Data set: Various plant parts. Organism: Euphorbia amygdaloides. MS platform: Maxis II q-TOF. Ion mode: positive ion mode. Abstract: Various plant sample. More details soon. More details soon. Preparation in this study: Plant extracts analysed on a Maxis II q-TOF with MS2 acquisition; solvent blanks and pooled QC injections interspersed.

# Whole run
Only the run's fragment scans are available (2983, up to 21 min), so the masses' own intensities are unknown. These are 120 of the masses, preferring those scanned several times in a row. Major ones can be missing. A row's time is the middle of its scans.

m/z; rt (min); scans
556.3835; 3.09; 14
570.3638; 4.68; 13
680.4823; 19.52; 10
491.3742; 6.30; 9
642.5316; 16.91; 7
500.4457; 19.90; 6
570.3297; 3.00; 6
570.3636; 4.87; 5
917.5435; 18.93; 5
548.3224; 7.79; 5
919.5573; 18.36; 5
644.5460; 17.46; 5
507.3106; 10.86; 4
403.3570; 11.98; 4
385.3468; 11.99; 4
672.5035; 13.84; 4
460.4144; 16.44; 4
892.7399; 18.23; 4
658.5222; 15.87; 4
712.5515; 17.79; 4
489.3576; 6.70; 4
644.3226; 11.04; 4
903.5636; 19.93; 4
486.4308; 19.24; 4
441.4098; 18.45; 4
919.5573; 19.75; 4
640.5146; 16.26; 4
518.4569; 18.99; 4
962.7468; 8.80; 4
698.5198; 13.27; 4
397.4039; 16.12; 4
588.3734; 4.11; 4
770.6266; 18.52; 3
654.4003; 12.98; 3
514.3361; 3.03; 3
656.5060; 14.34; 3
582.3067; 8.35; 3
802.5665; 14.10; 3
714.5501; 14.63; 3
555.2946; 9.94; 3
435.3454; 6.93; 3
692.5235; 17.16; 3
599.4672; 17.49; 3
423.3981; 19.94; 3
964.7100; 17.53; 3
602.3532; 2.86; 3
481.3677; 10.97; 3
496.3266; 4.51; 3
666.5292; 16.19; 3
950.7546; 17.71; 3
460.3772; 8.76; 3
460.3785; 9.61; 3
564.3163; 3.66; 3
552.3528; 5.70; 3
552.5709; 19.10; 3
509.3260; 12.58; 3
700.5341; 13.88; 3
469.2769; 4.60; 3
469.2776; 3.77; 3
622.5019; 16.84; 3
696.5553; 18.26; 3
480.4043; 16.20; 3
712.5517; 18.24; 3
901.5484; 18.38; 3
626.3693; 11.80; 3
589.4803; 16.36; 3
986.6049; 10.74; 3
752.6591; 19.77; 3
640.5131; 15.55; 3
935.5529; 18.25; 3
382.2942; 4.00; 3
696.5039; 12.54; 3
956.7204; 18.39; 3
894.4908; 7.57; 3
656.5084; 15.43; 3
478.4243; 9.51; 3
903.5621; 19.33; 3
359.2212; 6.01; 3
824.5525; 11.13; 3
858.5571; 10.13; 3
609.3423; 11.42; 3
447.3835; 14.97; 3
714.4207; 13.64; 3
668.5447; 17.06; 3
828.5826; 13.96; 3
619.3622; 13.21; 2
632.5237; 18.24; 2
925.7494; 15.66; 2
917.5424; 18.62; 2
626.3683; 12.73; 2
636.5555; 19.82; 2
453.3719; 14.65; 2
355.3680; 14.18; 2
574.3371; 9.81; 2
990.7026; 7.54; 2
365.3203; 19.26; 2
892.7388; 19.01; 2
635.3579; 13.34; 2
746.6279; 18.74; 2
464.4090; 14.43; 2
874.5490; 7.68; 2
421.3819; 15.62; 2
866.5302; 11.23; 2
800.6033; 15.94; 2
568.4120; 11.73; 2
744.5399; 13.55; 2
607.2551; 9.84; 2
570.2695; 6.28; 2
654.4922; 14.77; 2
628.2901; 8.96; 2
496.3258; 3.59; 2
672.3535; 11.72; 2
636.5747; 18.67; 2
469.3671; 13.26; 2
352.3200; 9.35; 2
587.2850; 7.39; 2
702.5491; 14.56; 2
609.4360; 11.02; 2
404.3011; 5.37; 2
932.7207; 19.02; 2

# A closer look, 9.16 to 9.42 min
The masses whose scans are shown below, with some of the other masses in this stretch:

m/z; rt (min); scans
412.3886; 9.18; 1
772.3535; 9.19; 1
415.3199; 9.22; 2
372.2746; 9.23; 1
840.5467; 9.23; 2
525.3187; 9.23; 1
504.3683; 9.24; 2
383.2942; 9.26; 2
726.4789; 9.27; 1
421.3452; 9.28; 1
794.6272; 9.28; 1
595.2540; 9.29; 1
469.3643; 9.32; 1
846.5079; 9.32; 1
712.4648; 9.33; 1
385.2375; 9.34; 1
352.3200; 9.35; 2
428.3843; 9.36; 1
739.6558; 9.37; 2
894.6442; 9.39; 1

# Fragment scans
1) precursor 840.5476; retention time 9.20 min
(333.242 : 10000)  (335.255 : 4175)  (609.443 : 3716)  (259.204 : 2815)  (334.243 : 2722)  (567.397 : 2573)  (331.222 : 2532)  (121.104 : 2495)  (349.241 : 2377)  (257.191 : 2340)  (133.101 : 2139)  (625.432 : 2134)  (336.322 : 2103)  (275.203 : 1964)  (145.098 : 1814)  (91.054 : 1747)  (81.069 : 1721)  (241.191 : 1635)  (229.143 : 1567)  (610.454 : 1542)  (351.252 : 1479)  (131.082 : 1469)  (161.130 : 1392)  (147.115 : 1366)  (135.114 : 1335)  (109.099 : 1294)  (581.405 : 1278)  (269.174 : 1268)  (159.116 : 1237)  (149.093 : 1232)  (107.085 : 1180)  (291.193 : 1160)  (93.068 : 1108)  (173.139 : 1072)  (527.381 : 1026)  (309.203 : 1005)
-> Fragments with one fitting formula: 173.139 C7H17N4O+, 159.116 C12H15+, 107.085 C8H11+, 91.054 C7H7+, 81.069 C6H9+.

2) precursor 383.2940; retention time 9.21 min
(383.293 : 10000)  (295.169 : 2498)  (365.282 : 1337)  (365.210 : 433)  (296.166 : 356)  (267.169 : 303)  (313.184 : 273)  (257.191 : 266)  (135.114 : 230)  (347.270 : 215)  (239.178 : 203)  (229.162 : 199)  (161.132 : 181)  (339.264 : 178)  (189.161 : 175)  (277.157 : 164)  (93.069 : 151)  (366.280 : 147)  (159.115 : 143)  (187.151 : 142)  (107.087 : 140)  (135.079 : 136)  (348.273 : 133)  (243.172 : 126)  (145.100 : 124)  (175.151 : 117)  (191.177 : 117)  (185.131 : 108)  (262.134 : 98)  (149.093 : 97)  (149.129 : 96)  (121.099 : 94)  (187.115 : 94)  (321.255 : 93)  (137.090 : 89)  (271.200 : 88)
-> Best ion formula, uncertain: C26H39O2+.

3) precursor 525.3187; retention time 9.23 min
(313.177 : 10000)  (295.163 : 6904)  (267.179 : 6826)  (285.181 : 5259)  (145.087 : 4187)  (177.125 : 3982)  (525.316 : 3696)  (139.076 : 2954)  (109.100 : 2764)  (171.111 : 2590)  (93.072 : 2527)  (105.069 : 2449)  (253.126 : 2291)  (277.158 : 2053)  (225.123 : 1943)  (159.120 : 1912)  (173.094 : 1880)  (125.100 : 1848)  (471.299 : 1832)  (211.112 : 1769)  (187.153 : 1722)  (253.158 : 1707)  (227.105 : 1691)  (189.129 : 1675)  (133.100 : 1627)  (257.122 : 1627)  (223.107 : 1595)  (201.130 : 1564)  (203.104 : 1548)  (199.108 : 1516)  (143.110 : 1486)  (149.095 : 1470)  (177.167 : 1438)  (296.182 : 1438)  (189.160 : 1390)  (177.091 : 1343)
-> Best ion formula, uncertain: C32H45O6+. Another ion of the same compound would help confirm this. Much of the strong signal is not assigned to this ion.

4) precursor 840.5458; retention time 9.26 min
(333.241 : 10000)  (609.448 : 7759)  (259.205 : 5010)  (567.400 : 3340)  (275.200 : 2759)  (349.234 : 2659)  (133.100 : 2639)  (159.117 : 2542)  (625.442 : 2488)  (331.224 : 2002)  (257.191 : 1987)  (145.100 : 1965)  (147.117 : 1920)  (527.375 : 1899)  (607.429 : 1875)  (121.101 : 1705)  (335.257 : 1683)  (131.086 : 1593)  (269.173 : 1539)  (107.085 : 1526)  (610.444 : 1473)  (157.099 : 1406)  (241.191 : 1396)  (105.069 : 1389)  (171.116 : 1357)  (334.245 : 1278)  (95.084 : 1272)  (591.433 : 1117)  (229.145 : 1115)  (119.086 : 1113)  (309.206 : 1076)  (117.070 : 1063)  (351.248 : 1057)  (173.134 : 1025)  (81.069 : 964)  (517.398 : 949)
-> Fragments with one fitting formula: 171.116 C13H15+, 145.100 C11H13+, 107.085 C8H11+, 105.069 C8H9+, 81.069 C6H9+.

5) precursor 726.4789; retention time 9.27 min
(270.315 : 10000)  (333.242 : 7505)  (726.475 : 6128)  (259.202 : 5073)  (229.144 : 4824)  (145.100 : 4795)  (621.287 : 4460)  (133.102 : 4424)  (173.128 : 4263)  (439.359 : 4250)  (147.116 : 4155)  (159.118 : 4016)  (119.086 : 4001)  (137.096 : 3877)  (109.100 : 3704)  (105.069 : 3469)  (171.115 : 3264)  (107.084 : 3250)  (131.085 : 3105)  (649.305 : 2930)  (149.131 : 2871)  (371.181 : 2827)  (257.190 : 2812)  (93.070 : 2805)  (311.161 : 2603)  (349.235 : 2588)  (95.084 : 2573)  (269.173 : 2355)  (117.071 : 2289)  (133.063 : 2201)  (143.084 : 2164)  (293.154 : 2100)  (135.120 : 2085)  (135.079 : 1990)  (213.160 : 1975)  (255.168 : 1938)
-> Best ion formula, uncertain: C39H68NO11+. A better scan would help confirm this.
Fragment ions: 726.475 C39H68NO11+ (precursor) | 349.235 C21H33O4+ | 333.242 C21H33O3+ | 311.161 C20H23O3+ | 270.315 C18H40N+ | 269.173 C15H25O4+ | 229.144 C15H19NO+• | 171.115 C13H15+ | 149.131 C11H17+ | 147.116 C11H15+ | 145.100 C11H13+ | 143.084 C11H11+ | 137.096 C9H13O+ | 135.079 C9H11O+ | 131.085 C10H11+ | 109.100 C8H13+ | 107.084 C8H11+ | 105.069 C8H9+ | 95.084 C7H11+

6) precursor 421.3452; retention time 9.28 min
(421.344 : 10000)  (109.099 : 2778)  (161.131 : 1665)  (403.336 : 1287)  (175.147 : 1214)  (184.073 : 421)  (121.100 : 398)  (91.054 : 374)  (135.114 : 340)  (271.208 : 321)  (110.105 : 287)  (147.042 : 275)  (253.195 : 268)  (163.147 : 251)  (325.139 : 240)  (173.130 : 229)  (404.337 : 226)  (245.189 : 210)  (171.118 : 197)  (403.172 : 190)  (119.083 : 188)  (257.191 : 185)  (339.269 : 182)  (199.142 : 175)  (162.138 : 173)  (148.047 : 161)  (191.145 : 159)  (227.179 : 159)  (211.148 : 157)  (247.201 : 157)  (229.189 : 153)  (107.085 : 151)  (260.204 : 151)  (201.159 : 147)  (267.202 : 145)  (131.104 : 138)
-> Best ion formula, uncertain: C30H45O+. Another ion of the same compound would help confirm this.

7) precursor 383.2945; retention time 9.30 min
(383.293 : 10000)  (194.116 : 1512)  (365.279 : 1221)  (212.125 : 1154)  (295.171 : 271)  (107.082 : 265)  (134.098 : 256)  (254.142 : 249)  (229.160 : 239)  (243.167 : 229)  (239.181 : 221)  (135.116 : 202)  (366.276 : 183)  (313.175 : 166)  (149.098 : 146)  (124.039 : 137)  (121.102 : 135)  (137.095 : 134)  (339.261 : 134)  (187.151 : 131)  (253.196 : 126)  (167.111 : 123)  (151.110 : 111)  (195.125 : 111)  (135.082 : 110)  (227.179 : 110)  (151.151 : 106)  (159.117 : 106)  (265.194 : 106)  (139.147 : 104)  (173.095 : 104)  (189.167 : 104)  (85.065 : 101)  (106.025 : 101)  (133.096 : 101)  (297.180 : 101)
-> Best ion formula, uncertain: C26H39O2+. A better scan would help confirm this.

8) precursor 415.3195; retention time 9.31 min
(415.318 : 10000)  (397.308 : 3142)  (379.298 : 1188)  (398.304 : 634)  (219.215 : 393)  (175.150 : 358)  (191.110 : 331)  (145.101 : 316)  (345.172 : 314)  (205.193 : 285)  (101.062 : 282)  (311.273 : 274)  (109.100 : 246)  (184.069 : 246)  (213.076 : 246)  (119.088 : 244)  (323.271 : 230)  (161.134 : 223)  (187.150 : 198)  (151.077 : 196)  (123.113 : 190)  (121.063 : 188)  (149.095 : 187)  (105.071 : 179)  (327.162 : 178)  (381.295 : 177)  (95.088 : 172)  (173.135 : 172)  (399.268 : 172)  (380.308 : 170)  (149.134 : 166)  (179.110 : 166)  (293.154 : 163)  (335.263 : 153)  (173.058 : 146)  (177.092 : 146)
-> The ion is C27H43O3+.
Ranked candidates: Calcitetrol, C=C1C(=CC=C2CCCC3(C)C2CCC3C(C)CCC(O)C(C)(C)O)CC(O)CC1O as [M+H-H2O]+, p=23% | delta7-Dafachronic acid, CC(CCCC(C)C1CCC2C3=CCC4CC(=O)CCC4(C)C3CCC21C)C(=O)O as [M+H]+, p=7% | not listed, p=70%
Fragment ions: 415.318 C27H43O3+ (precursor) | 397.308 C27H41O2+ loss of H2O | 379.298 C27H39O+ loss of 2 H2O | 323.271 C24H35+ loss of C3H8O3 | 205.193 C15H25+ | 149.095 C10H13O+ | 145.101 C11H13+ | 121.063 C8H9O+ | 109.100 C8H13+

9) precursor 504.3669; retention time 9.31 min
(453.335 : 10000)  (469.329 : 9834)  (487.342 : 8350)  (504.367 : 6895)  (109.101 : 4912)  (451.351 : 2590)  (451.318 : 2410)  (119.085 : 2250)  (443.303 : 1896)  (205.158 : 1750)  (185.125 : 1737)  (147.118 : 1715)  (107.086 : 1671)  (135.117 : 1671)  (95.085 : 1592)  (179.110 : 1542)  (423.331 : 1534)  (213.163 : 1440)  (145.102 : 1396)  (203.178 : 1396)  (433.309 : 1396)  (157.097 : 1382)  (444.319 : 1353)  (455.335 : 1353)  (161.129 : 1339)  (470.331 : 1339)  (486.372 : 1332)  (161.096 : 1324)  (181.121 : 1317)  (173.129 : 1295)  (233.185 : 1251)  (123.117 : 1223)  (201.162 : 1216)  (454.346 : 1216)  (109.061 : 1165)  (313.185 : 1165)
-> Best ion formula, uncertain: C30H50NO5+.

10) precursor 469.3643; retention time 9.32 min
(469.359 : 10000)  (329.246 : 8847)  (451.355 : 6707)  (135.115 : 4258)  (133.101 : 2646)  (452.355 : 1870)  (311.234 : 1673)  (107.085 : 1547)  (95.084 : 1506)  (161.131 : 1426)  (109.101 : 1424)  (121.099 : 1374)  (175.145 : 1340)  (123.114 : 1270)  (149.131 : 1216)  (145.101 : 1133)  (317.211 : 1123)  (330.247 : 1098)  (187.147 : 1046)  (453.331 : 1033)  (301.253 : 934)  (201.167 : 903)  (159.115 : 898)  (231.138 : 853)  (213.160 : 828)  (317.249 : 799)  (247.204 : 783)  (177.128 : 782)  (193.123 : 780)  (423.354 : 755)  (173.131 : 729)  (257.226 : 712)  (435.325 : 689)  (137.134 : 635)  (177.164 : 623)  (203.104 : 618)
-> Fragments with one fitting formula: 173.131 C13H17+, 135.115 C10H15+, 109.101 C8H13+, 107.085 C8H11+, 95.084 C7H11+. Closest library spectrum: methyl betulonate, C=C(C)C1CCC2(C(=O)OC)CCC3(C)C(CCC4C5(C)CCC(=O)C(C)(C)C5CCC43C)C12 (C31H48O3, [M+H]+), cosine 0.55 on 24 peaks; too weak to name it.

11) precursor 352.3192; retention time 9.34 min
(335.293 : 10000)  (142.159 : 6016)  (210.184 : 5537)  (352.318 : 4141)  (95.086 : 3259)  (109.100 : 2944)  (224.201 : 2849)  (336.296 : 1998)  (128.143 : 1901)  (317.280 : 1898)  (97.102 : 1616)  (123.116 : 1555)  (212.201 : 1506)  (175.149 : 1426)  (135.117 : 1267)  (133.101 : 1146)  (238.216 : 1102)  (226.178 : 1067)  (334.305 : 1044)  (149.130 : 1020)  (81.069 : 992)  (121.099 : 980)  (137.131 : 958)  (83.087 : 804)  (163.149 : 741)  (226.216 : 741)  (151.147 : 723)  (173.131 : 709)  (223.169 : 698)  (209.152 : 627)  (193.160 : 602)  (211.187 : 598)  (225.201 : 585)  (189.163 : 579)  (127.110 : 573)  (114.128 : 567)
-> The ion is C22H42NO2+.
Fragment ions: 352.318 C22H42NO2+ (precursor) | 335.293 C22H39O2+ loss of NH3 | 238.216 C15H28NO+ | 226.178 C13H24NO2+ | 224.201 C14H26NO+ | 223.169 C14H23O2+ | 210.184 C13H24NO+ | 209.152 C13H21O2+ | 189.163 C14H21+ | 173.131 C13H17+ | 151.147 C11H19+ | 142.159 C9H20N+ | 128.143 C8H18N+ | 127.110 C8H15O+ | 123.116 C9H15+ | 114.128 C7H16N+ | 109.100 C8H13+ | 95.086 C7H11+ | 81.069 C6H9+

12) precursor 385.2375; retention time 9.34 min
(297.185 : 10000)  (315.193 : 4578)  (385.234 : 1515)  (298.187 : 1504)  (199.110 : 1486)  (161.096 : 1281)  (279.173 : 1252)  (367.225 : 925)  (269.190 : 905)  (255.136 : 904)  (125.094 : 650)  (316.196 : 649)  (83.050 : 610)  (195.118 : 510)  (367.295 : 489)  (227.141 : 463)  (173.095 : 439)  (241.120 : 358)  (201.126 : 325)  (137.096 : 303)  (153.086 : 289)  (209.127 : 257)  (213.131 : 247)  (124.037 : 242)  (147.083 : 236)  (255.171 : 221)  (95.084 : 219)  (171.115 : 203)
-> The ion is C24H33O4+.
Fragment ions: 385.234 C24H33O4+ (precursor) | 367.225 C24H31O3+ loss of H2O | 315.193 C20H27O3+ loss of C4H6O | 297.185 C20H25O2+ loss of C4H8O2 | 279.173 C20H23O+ | 269.190 C19H25O+ | 255.136 C17H19O2+ | 227.141 C16H19O+ | 199.110 C14H15O+ | 173.095 C12H13O+ | 161.096 C11H13O+

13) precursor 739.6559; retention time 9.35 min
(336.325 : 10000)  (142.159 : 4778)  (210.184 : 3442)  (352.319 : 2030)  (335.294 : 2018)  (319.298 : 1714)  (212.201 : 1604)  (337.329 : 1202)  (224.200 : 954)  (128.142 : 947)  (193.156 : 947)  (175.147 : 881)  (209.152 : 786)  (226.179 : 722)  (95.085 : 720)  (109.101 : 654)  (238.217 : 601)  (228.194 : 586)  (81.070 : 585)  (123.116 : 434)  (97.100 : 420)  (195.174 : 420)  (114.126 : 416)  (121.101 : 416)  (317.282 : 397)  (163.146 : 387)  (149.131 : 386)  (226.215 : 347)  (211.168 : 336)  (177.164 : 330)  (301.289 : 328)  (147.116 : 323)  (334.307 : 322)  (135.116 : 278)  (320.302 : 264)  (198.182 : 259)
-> Fragments with one fitting formula: 142.159 C9H20N+, 128.142 C8H18N+, 109.101 C8H13+, 95.085 C7H11+.

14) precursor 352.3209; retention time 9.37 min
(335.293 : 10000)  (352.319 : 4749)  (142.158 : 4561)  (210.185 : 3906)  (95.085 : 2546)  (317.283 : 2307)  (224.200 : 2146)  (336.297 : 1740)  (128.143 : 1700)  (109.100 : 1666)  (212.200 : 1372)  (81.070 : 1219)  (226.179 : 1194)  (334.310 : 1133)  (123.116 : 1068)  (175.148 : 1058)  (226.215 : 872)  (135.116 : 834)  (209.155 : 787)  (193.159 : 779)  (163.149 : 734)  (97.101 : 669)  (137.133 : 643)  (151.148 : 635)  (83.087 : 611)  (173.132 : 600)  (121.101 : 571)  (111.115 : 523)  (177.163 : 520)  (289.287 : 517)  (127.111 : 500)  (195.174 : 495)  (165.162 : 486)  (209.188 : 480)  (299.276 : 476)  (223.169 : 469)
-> The ion is C22H42NO2+.
Fragment ions: 352.319 C22H42NO2+ (precursor) | 335.293 C22H39O2+ loss of NH3 | 334.310 C22H40NO+ loss of H2O | 317.283 C22H37O+ loss of H2O + NH3 | 289.287 C21H37+ loss of CH5NO2 | 226.215 C14H28NO+ | 226.179 C13H24NO2+ | 224.200 C14H26NO+ | 223.169 C14H23O2+ | 212.200 C13H26NO+ | 210.185 C13H24NO+ | 209.188 C14H25O+ | 195.174 C13H23O+ | 177.163 C13H21+ | 175.148 C13H19+ | 173.132 C13H17+ | 165.162 C12H21+ | 142.158 C9H20N+ | 135.116 C10H15+ | 128.143 C8H18N+ | 127.111 C8H15O+ | 123.116 C9H15+ | 109.100 C8H13+ | 97.101 C7H13+ | 95.085 C7H11+

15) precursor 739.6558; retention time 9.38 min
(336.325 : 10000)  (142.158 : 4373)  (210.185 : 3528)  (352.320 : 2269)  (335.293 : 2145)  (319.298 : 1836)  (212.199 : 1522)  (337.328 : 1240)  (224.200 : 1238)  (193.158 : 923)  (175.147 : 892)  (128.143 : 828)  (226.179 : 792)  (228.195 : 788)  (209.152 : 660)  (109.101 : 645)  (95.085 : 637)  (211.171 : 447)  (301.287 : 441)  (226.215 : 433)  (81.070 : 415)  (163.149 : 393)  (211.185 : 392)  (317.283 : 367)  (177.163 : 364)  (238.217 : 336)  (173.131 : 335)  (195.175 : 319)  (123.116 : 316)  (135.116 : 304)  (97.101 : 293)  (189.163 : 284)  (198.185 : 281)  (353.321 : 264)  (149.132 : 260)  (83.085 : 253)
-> Fragments with one fitting formula: 142.158 C9H20N+, 128.143 C8H18N+, 109.101 C8H13+, 95.085 C7H11+.

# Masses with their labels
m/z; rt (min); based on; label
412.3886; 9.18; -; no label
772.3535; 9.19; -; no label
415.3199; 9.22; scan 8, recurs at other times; C27H43O3+ (perhaps background, or a peak's tail)
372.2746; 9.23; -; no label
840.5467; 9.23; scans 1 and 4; no label
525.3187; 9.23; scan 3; tentatively C32H45O6+ (the spectrum may be mixed)
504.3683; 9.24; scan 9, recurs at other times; tentatively C30H50NO5+ (perhaps background, or a peak's tail)
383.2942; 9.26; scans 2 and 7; tentatively C26H39O2+
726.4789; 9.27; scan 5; tentatively C39H68NO11+
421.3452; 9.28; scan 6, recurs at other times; tentatively C30H45O+ (perhaps background, or a peak's tail)
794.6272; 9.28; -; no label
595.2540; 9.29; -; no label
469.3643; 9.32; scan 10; no label
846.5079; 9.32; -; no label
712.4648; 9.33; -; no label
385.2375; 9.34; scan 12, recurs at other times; C24H33O4+ (perhaps background, or a peak's tail)
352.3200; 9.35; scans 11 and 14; C22H42NO2+
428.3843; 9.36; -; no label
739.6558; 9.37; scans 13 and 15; no label
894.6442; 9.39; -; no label